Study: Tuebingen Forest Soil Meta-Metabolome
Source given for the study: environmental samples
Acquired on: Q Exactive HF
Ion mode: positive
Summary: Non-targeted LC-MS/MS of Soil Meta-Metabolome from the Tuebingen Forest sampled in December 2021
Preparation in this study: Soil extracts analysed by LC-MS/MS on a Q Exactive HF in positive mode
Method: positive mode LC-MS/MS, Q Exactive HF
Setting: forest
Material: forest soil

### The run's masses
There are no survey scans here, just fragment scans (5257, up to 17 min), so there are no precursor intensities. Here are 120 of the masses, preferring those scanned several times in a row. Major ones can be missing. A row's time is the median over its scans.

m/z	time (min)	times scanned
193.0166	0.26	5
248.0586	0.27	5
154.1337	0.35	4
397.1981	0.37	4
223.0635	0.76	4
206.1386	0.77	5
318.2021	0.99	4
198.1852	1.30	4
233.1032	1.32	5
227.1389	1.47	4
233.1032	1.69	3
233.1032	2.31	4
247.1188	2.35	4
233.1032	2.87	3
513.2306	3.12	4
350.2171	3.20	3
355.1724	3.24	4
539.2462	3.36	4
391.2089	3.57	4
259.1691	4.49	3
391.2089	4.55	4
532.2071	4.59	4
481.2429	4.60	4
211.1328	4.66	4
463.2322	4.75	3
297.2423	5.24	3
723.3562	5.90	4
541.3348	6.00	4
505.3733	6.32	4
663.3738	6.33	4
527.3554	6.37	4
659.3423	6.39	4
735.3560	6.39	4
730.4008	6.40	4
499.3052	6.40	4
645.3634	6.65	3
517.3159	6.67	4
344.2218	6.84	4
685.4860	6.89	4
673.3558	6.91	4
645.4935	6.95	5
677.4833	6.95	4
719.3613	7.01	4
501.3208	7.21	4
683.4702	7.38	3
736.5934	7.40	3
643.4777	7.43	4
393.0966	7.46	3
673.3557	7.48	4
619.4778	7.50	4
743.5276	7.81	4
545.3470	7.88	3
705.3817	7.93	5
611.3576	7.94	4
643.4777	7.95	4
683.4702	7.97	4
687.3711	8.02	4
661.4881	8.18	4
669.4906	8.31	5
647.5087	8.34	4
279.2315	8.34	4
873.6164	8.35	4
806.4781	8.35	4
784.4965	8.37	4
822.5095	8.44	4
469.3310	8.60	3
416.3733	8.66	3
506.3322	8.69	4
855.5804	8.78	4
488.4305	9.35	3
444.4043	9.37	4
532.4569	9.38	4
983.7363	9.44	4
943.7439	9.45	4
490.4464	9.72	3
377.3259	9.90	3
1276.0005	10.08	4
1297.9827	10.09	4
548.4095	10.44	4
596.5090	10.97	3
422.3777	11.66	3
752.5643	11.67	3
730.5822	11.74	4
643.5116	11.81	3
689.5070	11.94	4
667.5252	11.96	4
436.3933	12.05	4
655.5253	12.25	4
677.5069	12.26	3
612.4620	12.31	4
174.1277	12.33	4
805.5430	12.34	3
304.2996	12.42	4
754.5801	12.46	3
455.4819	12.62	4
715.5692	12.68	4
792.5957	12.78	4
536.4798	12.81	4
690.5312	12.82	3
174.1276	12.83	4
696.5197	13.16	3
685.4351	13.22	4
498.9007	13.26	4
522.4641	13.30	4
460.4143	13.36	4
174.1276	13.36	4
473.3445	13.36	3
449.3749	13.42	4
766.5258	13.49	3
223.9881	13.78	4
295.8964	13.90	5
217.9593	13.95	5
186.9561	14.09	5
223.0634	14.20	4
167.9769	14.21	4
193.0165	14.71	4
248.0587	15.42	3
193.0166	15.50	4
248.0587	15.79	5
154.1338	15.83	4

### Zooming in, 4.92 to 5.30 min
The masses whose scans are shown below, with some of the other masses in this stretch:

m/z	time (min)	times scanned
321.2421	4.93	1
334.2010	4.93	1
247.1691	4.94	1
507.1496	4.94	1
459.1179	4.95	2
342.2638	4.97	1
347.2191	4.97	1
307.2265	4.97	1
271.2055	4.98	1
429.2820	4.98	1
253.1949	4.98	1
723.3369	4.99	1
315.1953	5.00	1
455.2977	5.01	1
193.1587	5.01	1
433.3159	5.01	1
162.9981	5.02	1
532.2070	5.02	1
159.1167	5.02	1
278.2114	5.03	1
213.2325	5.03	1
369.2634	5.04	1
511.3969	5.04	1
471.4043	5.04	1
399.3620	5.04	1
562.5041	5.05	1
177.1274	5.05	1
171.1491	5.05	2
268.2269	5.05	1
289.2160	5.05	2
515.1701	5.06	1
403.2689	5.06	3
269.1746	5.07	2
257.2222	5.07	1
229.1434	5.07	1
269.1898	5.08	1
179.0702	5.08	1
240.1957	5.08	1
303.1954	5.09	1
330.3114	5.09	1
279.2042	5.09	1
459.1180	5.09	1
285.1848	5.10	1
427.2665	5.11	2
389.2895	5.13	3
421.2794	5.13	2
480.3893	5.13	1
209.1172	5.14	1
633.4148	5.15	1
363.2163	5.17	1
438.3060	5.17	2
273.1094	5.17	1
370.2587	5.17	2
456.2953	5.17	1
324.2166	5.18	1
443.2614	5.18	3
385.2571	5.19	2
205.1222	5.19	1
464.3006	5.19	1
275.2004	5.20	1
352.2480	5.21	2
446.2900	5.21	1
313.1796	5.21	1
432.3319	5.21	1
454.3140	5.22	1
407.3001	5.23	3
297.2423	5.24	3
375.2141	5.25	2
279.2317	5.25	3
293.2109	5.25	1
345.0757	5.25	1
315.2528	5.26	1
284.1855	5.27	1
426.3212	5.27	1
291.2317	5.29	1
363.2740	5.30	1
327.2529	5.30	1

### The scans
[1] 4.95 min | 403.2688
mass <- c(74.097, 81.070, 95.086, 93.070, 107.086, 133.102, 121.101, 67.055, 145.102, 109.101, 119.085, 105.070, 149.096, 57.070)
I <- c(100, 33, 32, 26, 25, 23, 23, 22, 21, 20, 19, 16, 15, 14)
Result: Tentative composition C21H39O7+. A better scan would help confirm this.
Fragment ions:
  57.070 C4H9+
  67.055 C5H7+
  81.070 C6H9+
  93.070 C7H9+
  95.086 C7H11+
  105.070 C8H9+
  107.086 C8H11+
  109.101 C8H13+
  119.085 C9H11+
  149.096 C10H13O+

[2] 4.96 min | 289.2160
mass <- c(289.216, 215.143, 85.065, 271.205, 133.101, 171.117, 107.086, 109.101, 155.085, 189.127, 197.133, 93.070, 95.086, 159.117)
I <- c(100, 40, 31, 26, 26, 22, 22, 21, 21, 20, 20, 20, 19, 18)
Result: The ion is C19H29O2+.
Fragment ions:
  85.065 C5H9O+
  93.070 C7H9+ (loss of C12H20O2)
  95.086 C7H11+ (loss of C12H18O2)
  107.086 C8H11+ (loss of C11H18O2)
  109.101 C8H13+ (loss of C11H16O2)
  155.085 C12H11+
  171.117 C13H15+ (loss of C6H14O2)
  189.127 C13H17O+ (loss of C6H12O)
  215.143 C15H19O+ (loss of C4H10O)
  271.205 C19H27O+ (loss of H2O)
  289.216 C19H29O2+ precursor

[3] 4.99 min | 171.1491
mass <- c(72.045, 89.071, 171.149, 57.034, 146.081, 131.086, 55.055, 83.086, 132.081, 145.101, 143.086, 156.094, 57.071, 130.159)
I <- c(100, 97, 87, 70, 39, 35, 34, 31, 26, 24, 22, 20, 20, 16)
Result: Likely formula C9H18N2O ([M+H]+, ion C9H19N2O+).
Fragment ions:
  55.055 C4H7+ (loss of C5H12N2O)
  57.034 C3H5O+ (loss of C6H14N2)
  57.071 C4H9+ (loss of C5H10N2O)
  72.045 C3H6NO+ (loss of C6H13N)
  83.086 C6H11+ (loss of C3H8N2O)
  89.071 C3H9N2O+ (loss of C6H10)
  171.149 C9H19N2O+ precursor

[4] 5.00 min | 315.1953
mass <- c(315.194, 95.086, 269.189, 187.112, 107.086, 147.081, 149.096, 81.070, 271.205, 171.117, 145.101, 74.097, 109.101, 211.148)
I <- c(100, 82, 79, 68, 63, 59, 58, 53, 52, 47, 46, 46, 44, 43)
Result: Small ions: 171.117 C13H15+, 149.096 C10H13O+, 109.101 C8H13+, 107.086 C8H11+, 95.086 C7H11+. No formula scored well. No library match.

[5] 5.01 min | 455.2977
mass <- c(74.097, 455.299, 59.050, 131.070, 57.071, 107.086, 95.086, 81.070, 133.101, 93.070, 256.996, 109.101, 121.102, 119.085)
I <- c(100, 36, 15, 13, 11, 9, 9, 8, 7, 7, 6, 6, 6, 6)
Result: Small ions: 131.070 C6H11O3+, 119.085 C9H11+, 109.101 C8H13+, 107.086 C8H11+, 95.086 C7H11+, 93.070 C7H9+, 81.070 C6H9+. No formula scored well. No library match.

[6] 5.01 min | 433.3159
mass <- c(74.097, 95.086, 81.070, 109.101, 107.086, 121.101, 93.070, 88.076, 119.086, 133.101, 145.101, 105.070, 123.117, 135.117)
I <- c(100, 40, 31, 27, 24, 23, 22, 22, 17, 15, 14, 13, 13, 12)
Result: Small ions: 119.086 C9H11+, 109.101 C8H13+, 107.086 C8H11+, 105.070 C8H9+, 95.086 C7H11+, 93.070 C7H9+, 88.076 C4H10NO+, 81.070 C6H9+, 74.097 C4H12N+. No formula scored well. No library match.

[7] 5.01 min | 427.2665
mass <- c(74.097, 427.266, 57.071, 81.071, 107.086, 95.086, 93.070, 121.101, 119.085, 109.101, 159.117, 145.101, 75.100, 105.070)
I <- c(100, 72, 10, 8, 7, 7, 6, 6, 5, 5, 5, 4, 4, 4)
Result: Small ions: 119.085 C9H11+, 107.086 C8H11+, 95.086 C7H11+, 93.070 C7H9+. No formula scored well. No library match.

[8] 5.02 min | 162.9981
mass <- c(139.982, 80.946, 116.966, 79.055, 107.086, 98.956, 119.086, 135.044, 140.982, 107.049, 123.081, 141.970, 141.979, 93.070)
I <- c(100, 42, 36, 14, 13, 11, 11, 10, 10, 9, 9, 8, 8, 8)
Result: Likely inorganic or metal-containing ion. A better scan would help confirm this.

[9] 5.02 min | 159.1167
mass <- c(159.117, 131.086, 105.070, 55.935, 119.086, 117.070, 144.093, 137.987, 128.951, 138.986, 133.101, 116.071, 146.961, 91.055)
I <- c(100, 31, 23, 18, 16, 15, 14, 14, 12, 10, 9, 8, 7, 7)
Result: The ion is C12H15+.

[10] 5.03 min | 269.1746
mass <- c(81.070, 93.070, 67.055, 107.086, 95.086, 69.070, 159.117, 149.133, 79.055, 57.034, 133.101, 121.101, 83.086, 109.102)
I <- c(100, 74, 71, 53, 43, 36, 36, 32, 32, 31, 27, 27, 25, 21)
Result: The ion is C15H25O4+.
Fragment ions:
  57.034 C3H5O+
  67.055 C5H7+
  69.070 C5H9+
  79.055 C6H7+ (loss of C9H18O4)
  81.070 C6H9+ (loss of C9H16O4)
  83.086 C6H11+ (loss of C9H14O4)
  93.070 C7H9+ (loss of C8H16O4)
  95.086 C7H11+ (loss of C8H14O4)
  107.086 C8H11+ (loss of C7H14O4)
  109.102 C8H13+ (loss of C7H12O4)
  149.133 C11H17+ (loss of C4H8O4)

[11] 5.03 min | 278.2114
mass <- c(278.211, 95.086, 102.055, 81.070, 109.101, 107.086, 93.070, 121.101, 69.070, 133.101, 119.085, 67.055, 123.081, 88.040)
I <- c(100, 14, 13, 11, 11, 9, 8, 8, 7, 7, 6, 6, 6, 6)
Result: The ion is C17H28NO2+.
Fragment ions:
  67.055 C5H7+
  69.070 C5H9+
  81.070 C6H9+ (loss of C11H19NO2)
  93.070 C7H9+ (loss of C10H19NO2)
  95.086 C7H11+ (loss of C10H17NO2)
  107.086 C8H11+ (loss of C9H17NO2)
  109.101 C8H13+ (loss of C9H15NO2)
  119.085 C9H11+ (loss of C8H17NO2)
  123.081 C8H11O+ (loss of C9H17NO)
  278.211 C17H28NO2+ precursor

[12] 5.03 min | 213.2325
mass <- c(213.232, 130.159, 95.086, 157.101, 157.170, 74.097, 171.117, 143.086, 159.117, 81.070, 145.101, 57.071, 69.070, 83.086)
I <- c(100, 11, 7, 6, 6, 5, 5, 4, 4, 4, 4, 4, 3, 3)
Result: Losses from the precursor: C4H8 to 157.170. Small ions: 157.170 C9H21N2+, 130.159 C8H20N+, 83.086 C6H11+, 74.097 C4H12N+. No formula scored well. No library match.

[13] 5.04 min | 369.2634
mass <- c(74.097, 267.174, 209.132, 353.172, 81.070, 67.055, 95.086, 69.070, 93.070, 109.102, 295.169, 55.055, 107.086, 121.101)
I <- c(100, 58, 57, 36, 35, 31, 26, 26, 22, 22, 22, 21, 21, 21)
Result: Likely formula C21H36O5 ([M+H]+, ion C21H37O5+).
Fragment ions:
  55.055 C4H7+
  67.055 C5H7+
  69.070 C5H9+
  81.070 C6H9+
  93.070 C7H9+
  95.086 C7H11+
  107.086 C8H11+
  109.102 C8H13+
  267.174 C19H23O+

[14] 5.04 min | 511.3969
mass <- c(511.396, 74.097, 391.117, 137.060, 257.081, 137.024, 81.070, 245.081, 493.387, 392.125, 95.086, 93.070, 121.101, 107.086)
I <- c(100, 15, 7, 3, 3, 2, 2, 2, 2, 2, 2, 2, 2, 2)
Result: Losses from the precursor: H2O to 493.387. Small ions: 107.086 C8H11+, 95.086 C7H11+, 81.070 C6H9+, 74.097 C4H12N+. No formula scored well. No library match.

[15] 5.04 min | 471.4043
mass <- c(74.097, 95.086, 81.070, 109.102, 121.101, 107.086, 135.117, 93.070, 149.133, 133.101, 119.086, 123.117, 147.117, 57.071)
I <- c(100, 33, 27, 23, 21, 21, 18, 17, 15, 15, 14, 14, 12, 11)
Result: Small ions: 149.133 C11H17+, 119.086 C9H11+, 109.102 C8H13+, 107.086 C8H11+, 95.086 C7H11+, 93.070 C7H9+. No formula scored well. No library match.

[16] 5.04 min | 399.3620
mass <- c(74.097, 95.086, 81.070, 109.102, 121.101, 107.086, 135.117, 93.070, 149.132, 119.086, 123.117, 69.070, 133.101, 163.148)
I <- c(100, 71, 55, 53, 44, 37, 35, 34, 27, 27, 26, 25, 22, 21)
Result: Likely formula C28H46O ([M+H]+, ion C28H47O+).
Fragment ions:
  69.070 C5H9+
  81.070 C6H9+
  93.070 C7H9+
  95.086 C7H11+
  107.086 C8H11+
  109.102 C8H13+
  119.086 C9H11+
  149.132 C11H17+
  163.148 C12H19+

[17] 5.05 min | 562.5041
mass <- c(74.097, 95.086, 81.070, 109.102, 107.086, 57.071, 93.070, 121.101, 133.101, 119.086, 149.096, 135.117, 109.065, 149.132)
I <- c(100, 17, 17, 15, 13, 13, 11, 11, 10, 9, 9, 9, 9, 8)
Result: Candidate ion formulas, none certain: C32H68NO6+, score 0.74. Under C32H68NO6+: assigned ions: 149.132 C11H17+, 149.096 C10H13O+, 119.086 C9H11+, 109.102 C8H13+, 109.065 C7H9O+, 107.086 C8H11+, 95.086 C7H11+, 93.070 C7H9+, 81.070 C6H9+, 57.071 C4H9+. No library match.

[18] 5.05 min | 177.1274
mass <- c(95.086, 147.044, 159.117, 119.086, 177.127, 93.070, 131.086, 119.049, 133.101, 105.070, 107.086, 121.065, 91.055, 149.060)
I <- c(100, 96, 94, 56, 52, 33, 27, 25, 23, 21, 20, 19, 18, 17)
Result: The ion is C12H17O+.
Fragment ions:
  91.055 C7H7+ (loss of C5H10O)
  93.070 C7H9+ (loss of C5H8O)
  95.086 C7H11+ (loss of C5H6O)
  105.070 C8H9+ (loss of C4H8O)
  107.086 C8H11+ (loss of C4H6O)
  119.049 C8H7O+ (loss of C4H10)
  119.086 C9H11+ (loss of C3H6O)
  121.065 C8H9O+ (loss of C4H8)
  177.127 C12H17O+ precursor

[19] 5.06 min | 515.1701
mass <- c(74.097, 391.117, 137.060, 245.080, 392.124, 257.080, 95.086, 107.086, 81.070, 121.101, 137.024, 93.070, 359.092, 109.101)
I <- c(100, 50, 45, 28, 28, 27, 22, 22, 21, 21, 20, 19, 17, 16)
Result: Small ions: 109.101 C8H13+, 107.086 C8H11+, 95.086 C7H11+, 93.070 C7H9+. No formula scored well. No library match.

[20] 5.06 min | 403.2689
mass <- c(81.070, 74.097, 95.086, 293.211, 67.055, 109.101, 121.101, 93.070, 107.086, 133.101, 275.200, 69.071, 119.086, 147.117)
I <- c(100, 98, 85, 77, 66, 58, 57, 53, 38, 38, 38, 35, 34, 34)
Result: Tentatively the lipid MG 18:2;O3 (C21H38O7, [M+H]+).
Fragment ions:
  67.055 C5H7+
  69.071 C5H9+
  81.070 C6H9+
  93.070 C7H9+
  95.086 C7H11+
  107.086 C8H11+
  109.101 C8H13+
  119.086 C9H11+
  275.200 C18H27O2+
  293.211 C18H29O3+

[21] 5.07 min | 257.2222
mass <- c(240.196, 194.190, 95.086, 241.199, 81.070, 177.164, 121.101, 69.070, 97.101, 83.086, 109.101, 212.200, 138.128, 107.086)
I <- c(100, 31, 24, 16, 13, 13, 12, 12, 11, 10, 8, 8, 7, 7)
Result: Likely formula C14H28N2O2 ([M+H]+, ion C14H29N2O2+). Likely class: Fatty Acyls.
Ranked candidates:
  tetradecanediamide, NC(=O)CCCCCCCCCCCCC(N)=O as [M+H]+, p=44%
  13-cyanotridecanoic acid, N#CCCCCCCCCCCCCC(=O)O as [M+NH4]+, p=7%
  something else, p=49%
Fragment ions:
  69.070 C5H9+ (loss of C9H20N2O2)
  81.070 C6H9+ (loss of C8H20N2O2)
  83.086 C6H11+ (loss of C8H18N2O2)
  95.086 C7H11+ (loss of C7H18N2O2)
  97.101 C7H13+ (loss of C7H16N2O2)
  107.086 C8H11+
  109.101 C8H13+ (loss of C6H16N2O2)
  138.128 C9H16N+ (loss of C5H13NO2)
  177.164 C13H21+
  194.190 C13H24N+ (loss of CH5NO2)
  212.200 C13H26NO+ (loss of CH3NO)
  240.196 C14H26NO2+ (loss of NH3)

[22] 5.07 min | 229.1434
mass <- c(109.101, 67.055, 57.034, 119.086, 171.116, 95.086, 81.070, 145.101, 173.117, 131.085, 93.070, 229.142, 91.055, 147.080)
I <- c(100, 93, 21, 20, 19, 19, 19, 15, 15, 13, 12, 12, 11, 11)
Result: Likely formula C12H20O4 ([M+H]+, ion C12H21O4+).
Fragment ions:
  57.034 C3H5O+ (loss of C9H16O3)
  67.055 C5H7+ (loss of C7H14O4)
  81.070 C6H9+ (loss of C6H12O4)
  91.055 C7H7+
  93.070 C7H9+ (loss of C5H12O4)
  95.086 C7H11+ (loss of C5H10O4)
  109.101 C8H13+ (loss of C4H8O4)
  119.086 C9H11+
  147.080 C10H11O+
  173.117 C9H17O3+ (loss of C3H4O)
  229.142 C12H21O4+ precursor

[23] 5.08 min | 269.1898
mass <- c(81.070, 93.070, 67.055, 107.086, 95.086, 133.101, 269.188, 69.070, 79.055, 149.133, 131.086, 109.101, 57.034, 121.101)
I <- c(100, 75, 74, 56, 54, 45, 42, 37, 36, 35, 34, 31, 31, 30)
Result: The ion is C19H25O+.
Fragment ions:
  57.034 C3H5O+
  67.055 C5H7+
  69.070 C5H9+
  79.055 C6H7+ (loss of C13H18O)
  81.070 C6H9+ (loss of C13H16O)
  93.070 C7H9+ (loss of C12H16O)
  95.086 C7H11+ (loss of C12H14O)
  107.086 C8H11+ (loss of C11H14O)
  109.101 C8H13+ (loss of C11H12O)
  149.133 C11H17+ (loss of C8H8O)
  269.188 C19H25O+ precursor

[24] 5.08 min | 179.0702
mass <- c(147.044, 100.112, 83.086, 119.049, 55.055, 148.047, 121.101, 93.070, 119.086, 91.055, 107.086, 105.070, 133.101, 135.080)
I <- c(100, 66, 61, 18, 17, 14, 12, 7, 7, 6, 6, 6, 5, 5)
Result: Likely formula C10H10O3 ([M+H]+, ion C10H11O3+).

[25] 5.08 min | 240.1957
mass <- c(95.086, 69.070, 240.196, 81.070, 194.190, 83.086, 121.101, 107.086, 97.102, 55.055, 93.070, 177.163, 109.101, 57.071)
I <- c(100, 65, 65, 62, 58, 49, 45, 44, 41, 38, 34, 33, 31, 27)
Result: Appears at about the same time as scan 21, and together they fit one molecule, C14H28N2O2, as [M+H]+ there and [M+H-NH3]+ here. The ion is then C14H26NO2+.
Fragment ions:
  55.055 C4H7+ (loss of C10H19NO2)
  57.071 C4H9+ (loss of C10H17NO2)
  69.070 C5H9+ (loss of C9H17NO2)
  81.070 C6H9+ (loss of C8H17NO2)
  83.086 C6H11+ (loss of C8H15NO2)
  93.070 C7H9+ (loss of C7H17NO2)
  95.086 C7H11+ (loss of C7H15NO2)
  97.102 C7H13+ (loss of C7H13NO2)
  107.086 C8H11+ (loss of C6H15NO2)
  109.101 C8H13+ (loss of C6H13NO2)
  177.163 C13H21+ (loss of CH5NO2)
  194.190 C13H24N+ (loss of CH2O2)
  240.196 C14H26NO2+ precursor

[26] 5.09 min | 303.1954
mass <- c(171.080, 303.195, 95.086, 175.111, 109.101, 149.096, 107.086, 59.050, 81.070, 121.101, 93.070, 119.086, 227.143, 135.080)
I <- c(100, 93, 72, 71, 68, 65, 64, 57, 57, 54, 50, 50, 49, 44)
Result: The ion is C19H27O3+.
Ranked candidates for C19H26O3 [M+H]+:
  Allethrin, C=CCC1=C(C)C(OC(=O)C2C(C=C(C)C)C2(C)C)CC1=O, p=16%
  18-Nor-4,15-dihydroxyabieta-8,11,13-trien-7-one, CC(C)(O)c1ccc2c(c1)C(=O)CC1C(C)(O)CCCC21C, p=8%
  COc1cc2c(cc1C)CCC1C(C)(C(=O)O)CCCC21C, p=7%
  CC1(C(=O)O)CCCC2(C)C3=CCC4CC3(CCC12)CC4=O, p=6%
  something else, p=63%
Fragment ions:
  59.050 C3H7O+
  81.070 C6H9+
  93.070 C7H9+
  95.086 C7H11+
  107.086 C8H11+ (loss of C11H16O3)
  109.101 C8H13+ (loss of C11H14O3)
  119.086 C9H11+ (loss of C10H16O3)
  135.080 C9H11O+ (loss of C10H16O2)
  149.096 C10H13O+ (loss of C9H14O2)
  171.080 C12H11O+ (loss of C7H16O2)
  175.111 C12H15O+ (loss of C7H12O2)
  227.143 C16H19O+ (loss of C3H8O2)
  303.195 C19H27O3+ precursor

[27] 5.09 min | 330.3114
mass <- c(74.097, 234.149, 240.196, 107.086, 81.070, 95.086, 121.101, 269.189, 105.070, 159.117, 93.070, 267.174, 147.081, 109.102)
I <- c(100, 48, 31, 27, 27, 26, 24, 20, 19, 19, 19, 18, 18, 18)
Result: Small ions: 109.102 C8H13+, 107.086 C8H11+, 105.070 C8H9+, 95.086 C7H11+, 93.070 C7H9+, 81.070 C6H9+. No formula scored well. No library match.

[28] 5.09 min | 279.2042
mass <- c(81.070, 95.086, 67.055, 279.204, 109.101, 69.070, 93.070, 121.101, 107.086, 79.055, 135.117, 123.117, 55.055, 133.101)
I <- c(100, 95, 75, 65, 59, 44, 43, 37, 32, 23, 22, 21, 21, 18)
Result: Comes out with scan 21, and together they fit one molecule, C14H28N2O2, as [M+H]+ there and [M+Na]+ here. So this ion is probably C14H28N2NaO2+.
Fragment ions:
  55.055 C4H7+
  67.055 C5H7+
  69.070 C5H9+
  79.055 C6H7+
  81.070 C6H9+ (loss of C8H19N2NaO2)
  93.070 C7H9+
  95.086 C7H11+ (loss of C7H17N2NaO2)
  107.086 C8H11+
  109.101 C8H13+ (loss of C6H15N2NaO2)
  279.204 C14H28N2NaO2+ precursor

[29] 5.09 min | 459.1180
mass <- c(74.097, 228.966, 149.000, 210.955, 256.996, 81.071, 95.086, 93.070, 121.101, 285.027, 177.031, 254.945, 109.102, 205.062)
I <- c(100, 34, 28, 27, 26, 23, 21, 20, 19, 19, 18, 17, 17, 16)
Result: Small ions: 109.102 C8H13+, 95.086 C7H11+. No formula scored well. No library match.

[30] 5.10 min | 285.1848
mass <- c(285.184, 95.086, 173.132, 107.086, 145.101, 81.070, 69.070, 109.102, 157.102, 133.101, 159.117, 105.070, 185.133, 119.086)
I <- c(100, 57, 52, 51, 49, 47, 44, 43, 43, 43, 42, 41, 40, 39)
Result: The ion is C19H25O2+.
Fragment ions:
  69.070 C5H9+
  81.070 C6H9+
  95.086 C7H11+ (loss of C12H14O2)
  105.070 C8H9+ (loss of C11H16O2)
  107.086 C8H11+ (loss of C11H14O2)
  109.102 C8H13+ (loss of C11H12O2)
  119.086 C9H11+ (loss of C10H14O2)
  157.102 C12H13+ (loss of C7H12O2)
  173.132 C13H17+ (loss of C6H8O2)
  185.133 C14H17+ (loss of C5H8O2)
  285.184 C19H25O2+ precursor

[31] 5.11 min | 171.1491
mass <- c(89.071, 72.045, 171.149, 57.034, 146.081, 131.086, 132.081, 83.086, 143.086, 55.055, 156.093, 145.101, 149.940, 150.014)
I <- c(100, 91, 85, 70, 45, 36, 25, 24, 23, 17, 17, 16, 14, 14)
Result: Likely formula C9H18N2O ([M+H]+, ion C9H19N2O+).
Fragment ions:
  55.055 C4H7+ (loss of C5H12N2O)
  57.034 C3H5O+ (loss of C6H14N2)
  72.045 C3H6NO+ (loss of C6H13N)
  83.086 C6H11+ (loss of C3H8N2O)
  89.071 C3H9N2O+ (loss of C6H10)
  171.149 C9H19N2O+ precursor

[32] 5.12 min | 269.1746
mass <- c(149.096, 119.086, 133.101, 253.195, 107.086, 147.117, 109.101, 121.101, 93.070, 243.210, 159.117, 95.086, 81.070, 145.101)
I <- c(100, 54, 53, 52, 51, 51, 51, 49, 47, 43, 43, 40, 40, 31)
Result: Likely formula C15H24O4 ([M+H]+, ion C15H25O4+).
Fragment ions:
  81.070 C6H9+ (loss of C9H16O4)
  93.070 C7H9+ (loss of C8H16O4)
  95.086 C7H11+ (loss of C8H14O4)
  107.086 C8H11+ (loss of C7H14O4)
  109.101 C8H13+ (loss of C7H12O4)
  119.086 C9H11+ (loss of C6H14O4)
  149.096 C10H13O+ (loss of C5H12O3)

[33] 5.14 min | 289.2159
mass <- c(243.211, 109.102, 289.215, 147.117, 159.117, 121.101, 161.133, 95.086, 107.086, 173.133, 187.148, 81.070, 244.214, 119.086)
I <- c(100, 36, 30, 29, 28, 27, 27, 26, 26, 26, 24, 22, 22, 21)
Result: The ion is C19H29O2+.
Fragment ions:
  81.070 C6H9+
  95.086 C7H11+ (loss of C12H18O2)
  107.086 C8H11+ (loss of C11H18O2)
  109.102 C8H13+ (loss of C11H16O2)
  119.086 C9H11+ (loss of C10H18O2)
  161.133 C12H17+ (loss of C7H12O2)
  173.133 C13H17+ (loss of C6H12O2)
  187.148 C14H19+ (loss of C5H10O2)
  243.211 C18H27+ (loss of CH2O2)
  289.215 C19H29O2+ precursor

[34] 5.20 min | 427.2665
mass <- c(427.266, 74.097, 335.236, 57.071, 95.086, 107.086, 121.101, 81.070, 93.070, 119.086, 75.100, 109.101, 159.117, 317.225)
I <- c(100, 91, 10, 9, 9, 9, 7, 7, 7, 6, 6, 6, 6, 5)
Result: Small ions: 119.086 C9H11+, 109.101 C8H13+, 107.086 C8H11+, 95.086 C7H11+, 93.070 C7H9+, 81.070 C6H9+, 74.097 C4H12N+. No formula scored well. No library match.

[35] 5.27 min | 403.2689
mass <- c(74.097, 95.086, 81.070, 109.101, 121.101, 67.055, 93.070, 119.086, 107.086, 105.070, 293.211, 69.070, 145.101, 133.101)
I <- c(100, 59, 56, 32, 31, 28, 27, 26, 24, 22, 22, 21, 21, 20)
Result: Tentative composition C21H39O7+.
Fragment ions:
  67.055 C5H7+
  69.070 C5H9+
  81.070 C6H9+
  93.070 C7H9+
  95.086 C7H11+
  105.070 C8H9+
  107.086 C8H11+
  109.101 C8H13+
  119.086 C9H11+
  293.211 C18H29O3+

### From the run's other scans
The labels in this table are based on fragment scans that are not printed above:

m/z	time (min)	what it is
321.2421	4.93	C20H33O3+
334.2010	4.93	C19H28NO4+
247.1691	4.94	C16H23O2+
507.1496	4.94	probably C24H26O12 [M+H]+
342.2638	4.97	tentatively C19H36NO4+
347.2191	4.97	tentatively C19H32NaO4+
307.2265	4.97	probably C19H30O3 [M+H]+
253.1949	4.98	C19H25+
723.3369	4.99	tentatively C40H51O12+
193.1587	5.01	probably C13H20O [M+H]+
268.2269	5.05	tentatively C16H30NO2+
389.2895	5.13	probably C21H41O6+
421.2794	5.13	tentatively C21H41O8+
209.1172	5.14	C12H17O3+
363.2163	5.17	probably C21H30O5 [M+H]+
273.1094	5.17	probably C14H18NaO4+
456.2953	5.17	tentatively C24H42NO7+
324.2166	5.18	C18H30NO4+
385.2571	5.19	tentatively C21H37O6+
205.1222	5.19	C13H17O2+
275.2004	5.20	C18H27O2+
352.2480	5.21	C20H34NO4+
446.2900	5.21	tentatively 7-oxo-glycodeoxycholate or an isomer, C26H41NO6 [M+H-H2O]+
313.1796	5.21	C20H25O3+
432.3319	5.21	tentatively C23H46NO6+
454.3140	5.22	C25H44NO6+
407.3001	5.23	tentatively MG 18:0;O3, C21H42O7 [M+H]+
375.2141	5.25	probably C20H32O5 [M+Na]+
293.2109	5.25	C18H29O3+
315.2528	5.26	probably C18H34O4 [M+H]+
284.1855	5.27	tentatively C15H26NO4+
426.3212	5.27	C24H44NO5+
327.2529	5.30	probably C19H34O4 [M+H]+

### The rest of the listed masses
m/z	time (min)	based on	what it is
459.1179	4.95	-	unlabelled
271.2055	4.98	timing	probably [M+H-2H2O]+ of the molecule that gives 307.2265 (C19H30O3)
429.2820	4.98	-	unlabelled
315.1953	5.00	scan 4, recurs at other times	unlabelled (perhaps background, or a peak's tail)
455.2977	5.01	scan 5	unlabelled
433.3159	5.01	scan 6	unlabelled
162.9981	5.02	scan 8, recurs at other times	probably an inorganic or metal-containing ion (perhaps background, or a peak's tail)
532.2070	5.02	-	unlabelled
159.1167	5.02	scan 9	probably C12H15+
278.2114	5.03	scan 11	C17H28NO2+
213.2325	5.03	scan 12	unlabelled
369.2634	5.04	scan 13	probably C21H36O5 [M+H]+
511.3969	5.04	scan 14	unlabelled
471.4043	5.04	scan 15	unlabelled
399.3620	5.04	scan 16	probably C28H46O [M+H]+
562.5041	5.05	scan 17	unlabelled
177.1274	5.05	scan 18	C12H17O+
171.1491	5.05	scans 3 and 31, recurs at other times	probably C9H18N2O [M+H]+ (perhaps background, or a peak's tail)
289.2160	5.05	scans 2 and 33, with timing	probably [M+H-H2O]+ of the molecule that gives 307.2265 (C19H30O3)
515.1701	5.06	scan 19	unlabelled
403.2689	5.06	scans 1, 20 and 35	tentatively MG 18:2;O3, C21H38O7 [M+H]+
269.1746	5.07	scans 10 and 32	probably C15H24O4 [M+H]+
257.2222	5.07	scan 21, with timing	probably [M+NH4]+ of the molecule that gives 240.1957 (C14H25NO2)
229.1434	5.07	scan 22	probably C12H20O4 [M+H]+
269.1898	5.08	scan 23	C19H25O+
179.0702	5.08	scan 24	probably C10H10O3 [M+H]+
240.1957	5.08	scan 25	probably C14H25NO2 [M+H]+
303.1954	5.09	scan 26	C19H27O3+
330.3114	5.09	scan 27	unlabelled
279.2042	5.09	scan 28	probably C14H28N2O2 [M+Na]+
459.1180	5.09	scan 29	unlabelled
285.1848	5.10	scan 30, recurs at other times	C19H25O2+ (perhaps background, or a peak's tail)
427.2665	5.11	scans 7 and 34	unlabelled
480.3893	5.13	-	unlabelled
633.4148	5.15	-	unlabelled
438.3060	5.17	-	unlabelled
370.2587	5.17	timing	probably [M+NH4]+ of the molecule that gives 375.2141 (C20H32O5)
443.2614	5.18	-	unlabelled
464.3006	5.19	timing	probably [M+H]+ of the molecule that gives 446.2900 (tentatively 7-oxo-glycodeoxycholate or an isomer)
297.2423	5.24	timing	probably [M+H-H2O]+ of the molecule that gives 315.2528 (C18H34O4)
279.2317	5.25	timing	probably [M+H-2H2O]+ of the molecule that gives 315.2528 (C18H34O4)
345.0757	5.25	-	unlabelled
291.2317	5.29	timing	probably [M+H-2H2O]+ of the molecule that gives 327.2529 (C19H34O4)
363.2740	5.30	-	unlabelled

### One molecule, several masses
- At 4.97 min, 3 masses probably come from one molecule, C19H30O3: 307.2265 [M+H]+, 289.2160 [M+H-H2O]+ and 271.2055 [M+H-2H2O]+.
- At 5.08 min, 2 masses probably come from one molecule, C14H25NO2: 240.1957 [M+H]+ and 257.2222 [M+NH4]+.
- At 5.21 min, 2 masses probably come from one molecule, tentatively 7-oxo-glycodeoxycholate or an isomer (C26H41NO6): 446.2900 [M+H-H2O]+ and 464.3006 [M+H]+.
- At 5.25 min, 2 masses probably come from one molecule, C20H32O5: 375.2141 [M+Na]+ and 370.2587 [M+NH4]+.
- At 5.26 min, 3 masses probably come from one molecule, C18H34O4: 315.2528 [M+H]+, 297.2423 [M+H-H2O]+ and 279.2317 [M+H-2H2O]+.
- At 5.30 min, 2 masses probably come from one molecule, C19H34O4: 327.2529 [M+H]+ and 291.2317 [M+H-2H2O]+.